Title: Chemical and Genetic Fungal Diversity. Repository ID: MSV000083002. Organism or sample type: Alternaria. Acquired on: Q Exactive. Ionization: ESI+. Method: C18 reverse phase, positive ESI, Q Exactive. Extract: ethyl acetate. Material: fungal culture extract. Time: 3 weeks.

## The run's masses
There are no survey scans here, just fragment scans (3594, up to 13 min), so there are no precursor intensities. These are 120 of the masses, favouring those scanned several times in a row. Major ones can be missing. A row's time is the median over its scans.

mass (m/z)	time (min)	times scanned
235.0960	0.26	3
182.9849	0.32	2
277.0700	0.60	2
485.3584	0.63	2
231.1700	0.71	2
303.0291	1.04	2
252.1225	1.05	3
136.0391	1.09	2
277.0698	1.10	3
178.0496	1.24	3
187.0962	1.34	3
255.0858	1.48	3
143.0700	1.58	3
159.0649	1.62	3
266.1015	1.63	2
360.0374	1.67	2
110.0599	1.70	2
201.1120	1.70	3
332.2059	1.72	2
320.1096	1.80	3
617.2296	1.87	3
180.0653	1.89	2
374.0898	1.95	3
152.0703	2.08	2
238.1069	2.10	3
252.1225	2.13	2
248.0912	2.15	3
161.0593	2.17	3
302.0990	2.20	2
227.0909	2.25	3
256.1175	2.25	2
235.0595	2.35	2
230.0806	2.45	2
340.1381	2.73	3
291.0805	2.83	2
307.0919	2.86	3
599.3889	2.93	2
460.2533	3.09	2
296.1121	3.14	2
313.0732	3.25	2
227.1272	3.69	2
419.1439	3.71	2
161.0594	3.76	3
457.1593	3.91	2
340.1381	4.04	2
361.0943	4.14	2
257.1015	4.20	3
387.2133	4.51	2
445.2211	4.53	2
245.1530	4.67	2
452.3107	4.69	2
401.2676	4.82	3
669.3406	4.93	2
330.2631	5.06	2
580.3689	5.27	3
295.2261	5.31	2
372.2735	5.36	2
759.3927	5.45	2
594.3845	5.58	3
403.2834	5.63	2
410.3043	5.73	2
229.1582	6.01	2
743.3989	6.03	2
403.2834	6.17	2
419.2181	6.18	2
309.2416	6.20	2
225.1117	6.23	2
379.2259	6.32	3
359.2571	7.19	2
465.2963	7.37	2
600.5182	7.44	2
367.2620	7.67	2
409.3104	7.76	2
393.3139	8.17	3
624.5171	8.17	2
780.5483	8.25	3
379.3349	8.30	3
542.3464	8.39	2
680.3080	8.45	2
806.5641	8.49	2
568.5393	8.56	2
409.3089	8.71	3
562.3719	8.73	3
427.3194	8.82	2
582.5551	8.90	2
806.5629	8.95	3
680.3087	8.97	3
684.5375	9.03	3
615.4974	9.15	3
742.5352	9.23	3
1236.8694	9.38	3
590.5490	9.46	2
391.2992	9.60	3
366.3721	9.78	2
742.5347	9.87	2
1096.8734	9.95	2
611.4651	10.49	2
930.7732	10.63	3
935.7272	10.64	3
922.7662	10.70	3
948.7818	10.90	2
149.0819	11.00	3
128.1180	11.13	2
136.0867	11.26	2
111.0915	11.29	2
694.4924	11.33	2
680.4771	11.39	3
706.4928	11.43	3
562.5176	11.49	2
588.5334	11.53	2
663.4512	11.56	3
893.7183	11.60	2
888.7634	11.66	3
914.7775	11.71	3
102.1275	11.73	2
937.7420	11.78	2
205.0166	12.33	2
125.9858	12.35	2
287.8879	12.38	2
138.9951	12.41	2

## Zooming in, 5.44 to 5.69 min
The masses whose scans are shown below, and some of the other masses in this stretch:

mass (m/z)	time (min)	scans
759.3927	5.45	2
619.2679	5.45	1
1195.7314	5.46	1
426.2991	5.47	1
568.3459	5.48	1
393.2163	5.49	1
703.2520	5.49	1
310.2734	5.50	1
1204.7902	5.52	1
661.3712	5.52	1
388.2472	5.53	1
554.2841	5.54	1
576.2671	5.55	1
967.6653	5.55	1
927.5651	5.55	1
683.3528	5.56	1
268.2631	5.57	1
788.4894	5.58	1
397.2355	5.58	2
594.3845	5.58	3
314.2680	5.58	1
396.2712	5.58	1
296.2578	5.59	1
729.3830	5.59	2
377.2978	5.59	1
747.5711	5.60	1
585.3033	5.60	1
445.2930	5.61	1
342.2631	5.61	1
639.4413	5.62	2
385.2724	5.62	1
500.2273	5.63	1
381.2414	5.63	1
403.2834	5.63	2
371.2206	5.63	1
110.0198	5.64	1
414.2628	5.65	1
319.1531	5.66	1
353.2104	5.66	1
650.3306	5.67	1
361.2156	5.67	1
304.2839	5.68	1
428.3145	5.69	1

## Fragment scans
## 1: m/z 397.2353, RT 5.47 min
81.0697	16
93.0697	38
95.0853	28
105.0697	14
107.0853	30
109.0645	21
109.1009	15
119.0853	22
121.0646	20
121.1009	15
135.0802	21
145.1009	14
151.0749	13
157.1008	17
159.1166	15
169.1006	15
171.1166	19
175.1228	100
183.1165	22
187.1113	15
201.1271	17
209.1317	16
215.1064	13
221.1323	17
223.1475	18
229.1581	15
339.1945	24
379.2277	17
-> Tentative composition C25H33O4+. This scan alone may not settle the call.
Peak assignments:
  339.1945: C22H27O3+
  229.1581: C16H21O+
  223.1475: C17H19+
  221.1323: C17H17+
  215.1064: C14H15O2+
  209.1317: C16H17+
  201.1271: C14H17O+
  187.1113: C13H15O+
  183.1165: C14H15+
  171.1166: C13H15+
  169.1006: C13H13+
  159.1166: C12H15+
  157.1008: C12H13+
  151.0749: C9H11O2+
  145.1009: C11H13+
  135.0802: C9H11O+
  121.1009: C9H13+
  121.0646: C8H9O+
  119.0853: C9H11+
  109.1009: C8H13+
  109.0645: C7H9O+
  107.0853: C8H11+
  105.0697: C8H9+
  95.0853: C7H11+
  93.0697: C7H9+
  81.0697: C6H9+

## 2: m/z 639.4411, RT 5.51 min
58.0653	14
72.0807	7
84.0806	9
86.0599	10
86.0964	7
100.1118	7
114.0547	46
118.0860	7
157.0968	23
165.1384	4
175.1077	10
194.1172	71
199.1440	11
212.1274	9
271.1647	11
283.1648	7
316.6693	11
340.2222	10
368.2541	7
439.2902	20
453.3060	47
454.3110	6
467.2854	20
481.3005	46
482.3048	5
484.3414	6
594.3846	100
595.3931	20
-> Tentative composition C32H59N6O7+.
Peak assignments:
  595.3931: C30H53N5O7+•
  594.3846: C30H52N5O7+
  481.3005: C24H41N4O6+
  467.2854: C23H39N4O6+
  453.3060: C23H41N4O5+
  439.2902: C22H39N4O5+
  368.2541: C19H34N3O4+
  340.2222: C17H30N3O4+
  283.1648: C14H23N2O4+
  271.1647: C13H23N2O4+
  212.1274: C11H18NO3+
  199.1440: C10H19N2O2+
  194.1172: C11H16NO2+
  175.1077: C7H15N2O3+
  165.1384: C10H17N2+
  157.0968: C7H13N2O2+
  118.0860: C5H12NO2+
  114.0547: C5H8NO2+
  100.1118: C6H14N+
  86.0964: C5H12N+
  86.0599: C4H8NO+
  84.0806: C5H10N+
  72.0807: C4H10N+
  58.0653: C3H8N+

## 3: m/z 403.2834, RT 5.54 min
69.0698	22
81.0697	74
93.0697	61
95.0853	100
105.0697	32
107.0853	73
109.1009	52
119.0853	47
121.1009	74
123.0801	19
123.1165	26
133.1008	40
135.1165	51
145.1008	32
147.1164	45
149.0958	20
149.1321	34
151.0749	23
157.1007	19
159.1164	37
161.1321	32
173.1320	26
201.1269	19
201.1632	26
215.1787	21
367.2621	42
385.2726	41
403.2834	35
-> Tentatively terpestacin, CC1=CCC2(C)C(=O)C(O)=C(C(C)CO)C2CC=C(C)C(O)CCC(C)=CCC1 (C25H38O4, [M+H]+).
Chance of each structure for C25H38O4 [M+H]+:
  terpestacin, CC1=CCC2(C)C(=O)C(O)=C(C(C)CO)C2CC=C(C)C(O)CCC(C)=CCC1 (51%)
  other (49%)
Peak assignments:
  403.2834: precursor
  385.2726: C25H37O3+
  367.2621: C25H35O2+
  215.1787: C16H23+
  201.1632: C15H21+
  201.1269: C14H17O+
  173.1320: C13H17+
  161.1321: C12H17+
  159.1164: C12H15+
  157.1007: C12H13+
  151.0749: C9H11O2+
  149.1321: C11H17+
  149.0958: C10H13O+
  147.1164: C11H15+
  145.1008: C11H13+
  135.1165: C10H15+
  133.1008: C10H13+
  123.1165: C9H15+
  123.0801: C8H11O+
  121.1009: C9H13+
  119.0853: C9H11+
  109.1009: C8H13+
  107.0853: C8H11+
  105.0697: C8H9+
  95.0853: C7H11+
  93.0697: C7H9+
  81.0697: C6H9+
  69.0698: C5H9+

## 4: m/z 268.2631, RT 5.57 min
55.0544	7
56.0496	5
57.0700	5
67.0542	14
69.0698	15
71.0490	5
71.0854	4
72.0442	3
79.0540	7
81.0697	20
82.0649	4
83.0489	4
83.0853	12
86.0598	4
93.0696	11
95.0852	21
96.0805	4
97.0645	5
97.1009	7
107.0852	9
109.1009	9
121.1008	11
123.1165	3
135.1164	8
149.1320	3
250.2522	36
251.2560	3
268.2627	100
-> Composition C17H34NO+; not identified further.
Peak assignments:
  268.2627: precursor
  250.2522: C17H32N+
  135.1164: C10H15+
  123.1165: C9H15+
  121.1008: C9H13+
  109.1009: C8H13+
  107.0852: C8H11+
  97.1009: C7H13+
  97.0645: C6H9O+
  96.0805: C6H10N+
  95.0852: C7H11+
  93.0696: C7H9+
  86.0598: C4H8NO+
  83.0853: C6H11+
  83.0489: C5H7O+
  82.0649: C5H8N+
  81.0697: C6H9+
  79.0540: C6H7+
  72.0442: C3H6NO+
  71.0854: C5H11+
  71.0490: C4H7O+
  69.0698: C5H9+
  67.0542: C5H7+
  57.0700: C4H9+
  56.0496: C3H6N+
  55.0544: C4H7+

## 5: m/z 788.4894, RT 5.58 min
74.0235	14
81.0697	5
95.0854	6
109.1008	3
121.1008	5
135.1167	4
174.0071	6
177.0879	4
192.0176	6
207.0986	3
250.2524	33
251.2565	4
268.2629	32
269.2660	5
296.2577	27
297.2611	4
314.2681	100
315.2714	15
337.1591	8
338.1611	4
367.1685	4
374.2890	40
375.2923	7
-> Low-mass fragments fit 95.0854 C7H11+, 74.0235 C2H4NO2+.

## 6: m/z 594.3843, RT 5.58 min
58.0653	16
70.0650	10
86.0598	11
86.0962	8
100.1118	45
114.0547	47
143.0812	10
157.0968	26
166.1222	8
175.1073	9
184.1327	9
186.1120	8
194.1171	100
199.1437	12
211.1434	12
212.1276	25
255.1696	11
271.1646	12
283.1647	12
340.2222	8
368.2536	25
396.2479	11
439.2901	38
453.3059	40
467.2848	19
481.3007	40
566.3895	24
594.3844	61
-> Composition C30H52N5O7+; not identified further. Class: Peptidomimetics.
Peak assignments:
  594.3844: precursor
  566.3895: C29H52N5O6+
  481.3007: C24H41N4O6+
  467.2848: C23H39N4O6+
  453.3059: C23H41N4O5+
  439.2901: C22H39N4O5+
  396.2479: C20H34N3O5+
  368.2536: C19H34N3O4+
  340.2222: C17H30N3O4+
  283.1647: C14H23N2O4+
  271.1646: C13H23N2O4+
  255.1696: C13H23N2O3+
  212.1276: C11H18NO3+
  211.1434: C11H19N2O2+
  199.1437: C10H19N2O2+
  194.1171: C11H16NO2+
  186.1120: C9H16NO3+
  184.1327: C10H18NO2+
  175.1073: C7H15N2O3+
  166.1222: C10H16NO+
  157.0968: C7H13N2O2+
  143.0812: C6H11N2O2+
  114.0547: C5H8NO2+
  100.1118: C6H14N+
  86.0962: C5H12N+
  86.0598: C4H8NO+
  70.0650: C4H8N+
  58.0653: C3H8N+

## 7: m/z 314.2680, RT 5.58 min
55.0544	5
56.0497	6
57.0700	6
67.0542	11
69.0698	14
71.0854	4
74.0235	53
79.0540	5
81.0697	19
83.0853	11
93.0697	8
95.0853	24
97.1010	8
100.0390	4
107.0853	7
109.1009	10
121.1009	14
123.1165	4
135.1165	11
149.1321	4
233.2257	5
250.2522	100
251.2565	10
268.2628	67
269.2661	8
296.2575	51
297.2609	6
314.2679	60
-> Composition C18H36NO3+; not identified further.
Peak assignments:
  314.2679: precursor
  296.2575: C18H34NO2+
  268.2628: C17H34NO+
  250.2522: C17H32N+
  233.2257: C17H29+
  149.1321: C11H17+
  135.1165: C10H15+
  121.1009: C9H13+
  109.1009: C8H13+
  107.0853: C8H11+
  97.1010: C7H13+
  95.0853: C7H11+
  93.0697: C7H9+
  83.0853: C6H11+
  81.0697: C6H9+
  79.0540: C6H7+
  74.0235: C2H4NO2+
  69.0698: C5H9+
  67.0542: C5H7+
  57.0700: C4H9+
  56.0497: C3H6N+
  55.0544: C4H7+

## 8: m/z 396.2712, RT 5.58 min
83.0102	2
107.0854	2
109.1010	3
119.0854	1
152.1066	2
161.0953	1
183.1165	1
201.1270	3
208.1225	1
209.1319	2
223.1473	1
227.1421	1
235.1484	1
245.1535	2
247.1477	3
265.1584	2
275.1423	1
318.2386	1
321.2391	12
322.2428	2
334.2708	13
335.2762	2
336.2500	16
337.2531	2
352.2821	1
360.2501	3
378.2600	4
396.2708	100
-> C20H39NNaO5+; most likely C20H39NO5 as [M+Na]+. No structure assigned.
Peak assignments:
  396.2708: precursor
  378.2600: C20H37NNaO4+
  352.2821: C19H39NNaO3+
  336.2500: C18H35NNaO3+
  334.2708: C19H37NNaO2+
  321.2391: C18H34NaO3+
  318.2386: C18H33NNaO2+
  209.1319: C16H17+
  201.1270: C14H17O+
  183.1165: C14H15+
  161.0953: C11H13O+
  152.1066: C9H14NO+
  119.0854: C9H11+
  109.1010: C8H13+
  107.0854: C8H11+
  83.0102: C2H4NaO2+

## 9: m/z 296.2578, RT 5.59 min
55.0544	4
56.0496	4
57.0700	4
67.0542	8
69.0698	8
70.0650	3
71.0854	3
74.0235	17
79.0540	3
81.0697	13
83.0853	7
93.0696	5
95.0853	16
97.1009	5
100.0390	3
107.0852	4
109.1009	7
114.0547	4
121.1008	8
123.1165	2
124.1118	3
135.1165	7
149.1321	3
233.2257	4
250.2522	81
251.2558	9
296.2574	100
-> Composition C18H34NO2+; not identified further.
Peak assignments:
  296.2574: precursor
  250.2522: C17H32N+
  233.2257: C17H29+
  135.1165: C10H15+
  121.1008: C9H13+
  114.0547: C5H8NO2+
  109.1009: C8H13+
  107.0852: C8H11+
  100.0390: C4H6NO2+
  97.1009: C7H13+
  95.0853: C7H11+
  93.0696: C7H9+
  83.0853: C6H11+
  81.0697: C6H9+
  74.0235: C2H4NO2+
  69.0698: C5H9+
  67.0542: C5H7+
  57.0700: C4H9+
  56.0496: C3H6N+
  55.0544: C4H7+

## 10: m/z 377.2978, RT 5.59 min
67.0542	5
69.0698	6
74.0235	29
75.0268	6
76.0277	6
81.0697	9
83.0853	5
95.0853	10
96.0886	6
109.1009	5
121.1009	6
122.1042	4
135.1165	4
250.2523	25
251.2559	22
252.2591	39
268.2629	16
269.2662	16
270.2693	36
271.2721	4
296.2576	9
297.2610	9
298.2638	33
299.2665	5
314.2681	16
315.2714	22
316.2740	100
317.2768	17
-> Low-mass fragments fit 121.1009 C9H13+, 95.0853 C7H11+, 83.0853 C6H11+, 81.0697 C6H9+, 74.0235 C2H4NO2+, 69.0698 C5H9+, 67.0542 C5H7+.

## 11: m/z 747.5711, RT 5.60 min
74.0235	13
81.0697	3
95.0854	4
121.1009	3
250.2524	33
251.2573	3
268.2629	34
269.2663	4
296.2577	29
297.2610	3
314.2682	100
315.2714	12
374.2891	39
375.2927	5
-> Comes out with scan 8, and the two masses fit one molecule, C20H39NO5, as [M+Na]+ there and [2M+H]+ here. Going by this scan only: Low-mass fragments fit 74.0235 C2H4NO2+. Ranked ion formulas (unconfirmed): C40H79N2O10+, score 0.48.

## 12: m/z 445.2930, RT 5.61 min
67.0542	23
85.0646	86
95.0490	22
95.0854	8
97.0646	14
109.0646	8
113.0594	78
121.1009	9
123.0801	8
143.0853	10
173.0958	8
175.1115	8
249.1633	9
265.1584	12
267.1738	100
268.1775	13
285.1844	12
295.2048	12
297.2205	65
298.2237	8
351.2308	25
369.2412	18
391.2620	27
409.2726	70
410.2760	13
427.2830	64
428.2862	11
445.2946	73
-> Composition C27H41O5+; not identified further.
Peak assignments:
  445.2946: precursor
  427.2830: C27H39O4+
  409.2726: C27H37O3+
  391.2620: C27H35O2+
  369.2412: C24H33O3+
  351.2308: C24H31O2+
  297.2205: C21H29O+
  295.2048: C21H27O+
  285.1844: C19H25O2+
  267.1738: C19H23O+
  175.1115: C12H15O+
  173.0958: C12H13O+
  143.0853: C11H11+
  123.0801: C8H11O+
  121.1009: C9H13+
  113.0594: C6H9O2+
  109.0646: C7H9O+
  97.0646: C6H9O+
  95.0854: C7H11+
  95.0490: C6H7O+
  85.0646: C5H9O+
  67.0542: C5H7+

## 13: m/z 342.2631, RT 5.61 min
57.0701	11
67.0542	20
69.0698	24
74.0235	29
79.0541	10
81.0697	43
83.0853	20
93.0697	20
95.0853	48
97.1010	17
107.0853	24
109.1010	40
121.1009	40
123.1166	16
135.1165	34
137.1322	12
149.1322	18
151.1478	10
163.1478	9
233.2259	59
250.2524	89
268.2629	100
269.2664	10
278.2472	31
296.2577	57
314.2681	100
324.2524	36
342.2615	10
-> Composition C19H36NO4+; not identified further.
Peak assignments:
  342.2615: precursor
  324.2524: C19H34NO3+
  314.2681: C18H36NO3+
  296.2577: C18H34NO2+
  278.2472: C18H32NO+
  268.2629: C17H34NO+
  250.2524: C17H32N+
  233.2259: C17H29+
  163.1478: C12H19+
  151.1478: C11H19+
  149.1322: C11H17+
  137.1322: C10H17+
  135.1165: C10H15+
  123.1166: C9H15+
  121.1009: C9H13+
  109.1010: C8H13+
  107.0853: C8H11+
  97.1010: C7H13+
  95.0853: C7H11+
  93.0697: C7H9+
  83.0853: C6H11+
  81.0697: C6H9+
  79.0541: C6H7+
  74.0235: C2H4NO2+
  69.0698: C5H9+
  67.0542: C5H7+
  57.0701: C4H9+

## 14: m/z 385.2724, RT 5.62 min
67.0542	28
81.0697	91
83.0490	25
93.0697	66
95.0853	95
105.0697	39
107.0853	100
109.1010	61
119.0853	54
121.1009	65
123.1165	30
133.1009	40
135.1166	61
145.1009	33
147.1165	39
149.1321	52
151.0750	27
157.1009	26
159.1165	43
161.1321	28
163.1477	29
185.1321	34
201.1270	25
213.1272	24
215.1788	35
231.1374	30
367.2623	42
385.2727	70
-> Composition C25H37O3+; not identified further. Class: Prenol lipids.
Peak assignments:
  385.2727: precursor
  367.2623: C25H35O2+
  231.1374: C15H19O2+
  215.1788: C16H23+
  213.1272: C15H17O+
  201.1270: C14H17O+
  185.1321: C14H17+
  163.1477: C12H19+
  161.1321: C12H17+
  159.1165: C12H15+
  157.1009: C12H13+
  151.0750: C9H11O2+
  149.1321: C11H17+
  147.1165: C11H15+
  145.1009: C11H13+
  135.1166: C10H15+
  133.1009: C10H13+
  123.1165: C9H15+
  121.1009: C9H13+
  119.0853: C9H11+
  109.1010: C8H13+
  107.0853: C8H11+
  105.0697: C8H9+
  95.0853: C7H11+
  93.0697: C7H9+
  83.0490: C5H7O+
  81.0697: C6H9+
  67.0542: C5H7+

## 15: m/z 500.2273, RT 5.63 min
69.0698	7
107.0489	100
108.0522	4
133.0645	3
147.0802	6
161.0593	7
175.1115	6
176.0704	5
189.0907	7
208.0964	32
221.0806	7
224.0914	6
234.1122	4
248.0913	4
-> Ranked ion formulas (unconfirmed): C27H34NO8+, score 0.80. If C27H34NO8+: fragment formulas: 224.0914 C11H14NO4+, 221.0806 C12H13O4+, 208.0964 C11H14NO3+, 189.0907 C12H13O2+, 176.0704 C10H10NO2+, 175.1115 C12H15O+, 161.0593 C10H9O2+, 147.0802 C10H11O+, 107.0489 C7H7O+, 69.0698 C5H9+.

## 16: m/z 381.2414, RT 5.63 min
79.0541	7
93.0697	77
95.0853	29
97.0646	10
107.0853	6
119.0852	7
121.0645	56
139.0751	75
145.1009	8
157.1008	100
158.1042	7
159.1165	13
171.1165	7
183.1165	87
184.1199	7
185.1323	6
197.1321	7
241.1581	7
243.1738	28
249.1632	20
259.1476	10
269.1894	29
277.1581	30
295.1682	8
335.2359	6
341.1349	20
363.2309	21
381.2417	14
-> Composition C25H33O3+; not identified further.
Peak assignments:
  381.2417: precursor
  363.2309: C25H31O2+
  335.2359: C24H31O+
  295.1682: C20H23O2+
  277.1581: C20H21O+
  269.1894: C19H25O+
  249.1632: C19H21+
  243.1738: C17H23O+
  241.1581: C17H21O+
  197.1321: C15H17+
  185.1323: C14H17+
  183.1165: C14H15+
  171.1165: C13H15+
  159.1165: C12H15+
  157.1008: C12H13+
  145.1009: C11H13+
  139.0751: C8H11O2+
  121.0645: C8H9O+
  119.0852: C9H11+
  107.0853: C8H11+
  97.0646: C6H9O+
  95.0853: C7H11+
  93.0697: C7H9+
  79.0541: C6H7+

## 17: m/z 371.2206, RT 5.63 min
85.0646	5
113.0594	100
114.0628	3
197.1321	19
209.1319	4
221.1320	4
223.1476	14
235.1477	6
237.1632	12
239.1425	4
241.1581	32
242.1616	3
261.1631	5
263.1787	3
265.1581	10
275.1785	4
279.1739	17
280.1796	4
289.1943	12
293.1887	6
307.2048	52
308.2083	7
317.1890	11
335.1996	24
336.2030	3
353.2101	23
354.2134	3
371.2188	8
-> Composition C23H31O4+; not identified further.
Peak assignments:
  371.2188: precursor
  353.2101: C23H29O3+
  335.1996: C23H27O2+
  317.1890: C23H25O+
  307.2048: C22H27O+
  293.1887: C21H25O+
  289.1943: C22H25+
  279.1739: C20H23O+
  265.1581: C19H21O+
  261.1631: C20H21+
  241.1581: C17H21O+
  239.1425: C17H19O+
  237.1632: C18H21+
  235.1477: C18H19+
  223.1476: C17H19+
  221.1320: C17H17+
  197.1321: C15H17+
  113.0594: C6H9O2+
  85.0646: C5H9O+

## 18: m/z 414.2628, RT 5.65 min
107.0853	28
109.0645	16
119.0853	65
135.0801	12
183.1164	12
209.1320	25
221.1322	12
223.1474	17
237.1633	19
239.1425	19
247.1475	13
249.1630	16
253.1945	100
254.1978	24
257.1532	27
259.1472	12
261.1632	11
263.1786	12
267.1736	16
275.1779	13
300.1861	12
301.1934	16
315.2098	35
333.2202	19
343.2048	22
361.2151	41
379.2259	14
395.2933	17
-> C25H36NO4+; most likely C25H32O4 as [M+NH4]+. No structure assigned.
Peak assignments:
  379.2259: C25H31O3+
  361.2151: C25H29O2+
  343.2048: C25H27O+
  333.2202: C24H29O+
  315.2098: C24H27+
  301.1934: C23H25+
  300.1861: C23H24+•
  267.1736: C19H23O+
  263.1786: C20H23+
  257.1532: C17H21O2+
  253.1945: C19H25+
  249.1630: C19H21+
  239.1425: C17H19O+
  237.1633: C18H21+
  223.1474: C17H19+
  221.1322: C17H17+
  209.1320: C16H17+
  183.1164: C14H15+
  135.0801: C9H11O+
  119.0853: C9H11+
  109.0645: C7H9O+
  107.0853: C8H11+

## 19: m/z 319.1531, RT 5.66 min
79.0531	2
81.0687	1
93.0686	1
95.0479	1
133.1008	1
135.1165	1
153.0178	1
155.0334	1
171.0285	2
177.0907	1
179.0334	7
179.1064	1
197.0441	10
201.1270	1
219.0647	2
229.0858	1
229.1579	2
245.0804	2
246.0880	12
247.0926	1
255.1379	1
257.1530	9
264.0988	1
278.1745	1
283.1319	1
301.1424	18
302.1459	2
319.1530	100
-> C18H23O5+; most likely C18H22O5 as [M+H]+. No structure assigned.
Peak assignments:
  319.1530: precursor
  301.1424: C18H21O4+
  283.1319: C18H19O3+
  257.1530: C17H21O2+
  255.1379: C17H19O2+
  246.0880: C14H14O4+•
  245.0804: C14H13O4+
  229.1579: C16H21O+
  229.0858: C14H13O3+
  219.0647: C12H11O4+
  201.1270: C14H17O+
  197.0441: C9H9O5+
  179.1064: C11H15O2+
  179.0334: C9H7O4+
  177.0907: C11H13O2+
  171.0285: C7H7O5+
  155.0334: C7H7O4+
  153.0178: C7H5O4+
  135.1165: C10H15+
  133.1008: C10H13+
  79.0531: C6H7+

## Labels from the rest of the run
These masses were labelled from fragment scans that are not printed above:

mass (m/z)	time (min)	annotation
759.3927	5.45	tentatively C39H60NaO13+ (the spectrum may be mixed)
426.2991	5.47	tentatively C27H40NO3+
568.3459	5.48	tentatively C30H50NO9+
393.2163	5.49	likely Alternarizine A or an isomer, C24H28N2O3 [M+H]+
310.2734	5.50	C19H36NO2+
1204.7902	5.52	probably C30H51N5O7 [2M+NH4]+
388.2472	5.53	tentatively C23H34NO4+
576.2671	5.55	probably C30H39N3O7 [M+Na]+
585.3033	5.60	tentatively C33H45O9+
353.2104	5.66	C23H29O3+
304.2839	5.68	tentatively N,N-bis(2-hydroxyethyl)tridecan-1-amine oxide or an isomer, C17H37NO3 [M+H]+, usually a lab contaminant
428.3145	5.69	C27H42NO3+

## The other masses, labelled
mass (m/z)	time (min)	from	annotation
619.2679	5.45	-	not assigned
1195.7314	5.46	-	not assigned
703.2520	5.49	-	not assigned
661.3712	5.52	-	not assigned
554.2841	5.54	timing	probably [M+H]+ of the molecule that gives 576.2671 (C30H39N3O7)
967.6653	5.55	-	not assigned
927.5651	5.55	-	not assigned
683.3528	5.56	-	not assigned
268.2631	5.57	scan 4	C17H34NO+
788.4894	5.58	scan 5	not assigned
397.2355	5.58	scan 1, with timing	probably [M+H]+ of the molecule that gives 414.2628 (C25H32O4)
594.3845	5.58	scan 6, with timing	probably [M+H]+ of the molecule that gives 1204.7902 (C30H51N5O7)
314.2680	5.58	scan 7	C18H36NO3+
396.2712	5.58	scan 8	probably C20H39NO5 [M+Na]+
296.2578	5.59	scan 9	C18H34NO2+
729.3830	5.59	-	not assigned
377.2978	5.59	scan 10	not assigned
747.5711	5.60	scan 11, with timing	probably [2M+H]+ of the molecule that gives 396.2712 (C20H39NO5)
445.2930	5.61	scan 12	C27H41O5+
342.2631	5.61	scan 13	C19H36NO4+
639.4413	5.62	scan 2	tentatively C32H59N6O7+
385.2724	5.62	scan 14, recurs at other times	C25H37O3+ (perhaps background, or a peak's tail)
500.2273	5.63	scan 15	not assigned
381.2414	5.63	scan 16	C25H33O3+
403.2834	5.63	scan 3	tentatively terpestacin, C25H38O4 [M+H]+
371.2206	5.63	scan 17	C23H31O4+
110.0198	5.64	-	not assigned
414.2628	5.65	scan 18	probably C25H32O4 [M+NH4]+
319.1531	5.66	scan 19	probably C18H22O5 [M+H]+
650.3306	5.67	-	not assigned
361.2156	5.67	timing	probably [M+H-2H2O]+ of the molecule that gives 414.2628 (C25H32O4)

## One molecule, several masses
- At 5.52 min, 2 masses probably come from one molecule, C30H51N5O7: 1204.7902 [2M+NH4]+ and 594.3845 [M+H]+.
- At 5.55 min, 2 masses probably come from one molecule, C30H39N3O7: 576.2671 [M+Na]+ and 554.2841 [M+H]+.
- At 5.58 min, 2 masses probably come from one molecule, C20H39NO5: 396.2712 [M+Na]+ and 747.5711 [2M+H]+.
- At 5.65 min, 3 masses probably come from one molecule, C25H32O4: 414.2628 [M+NH4]+, 397.2355 [M+H]+ and 361.2156 [M+H-2H2O]+.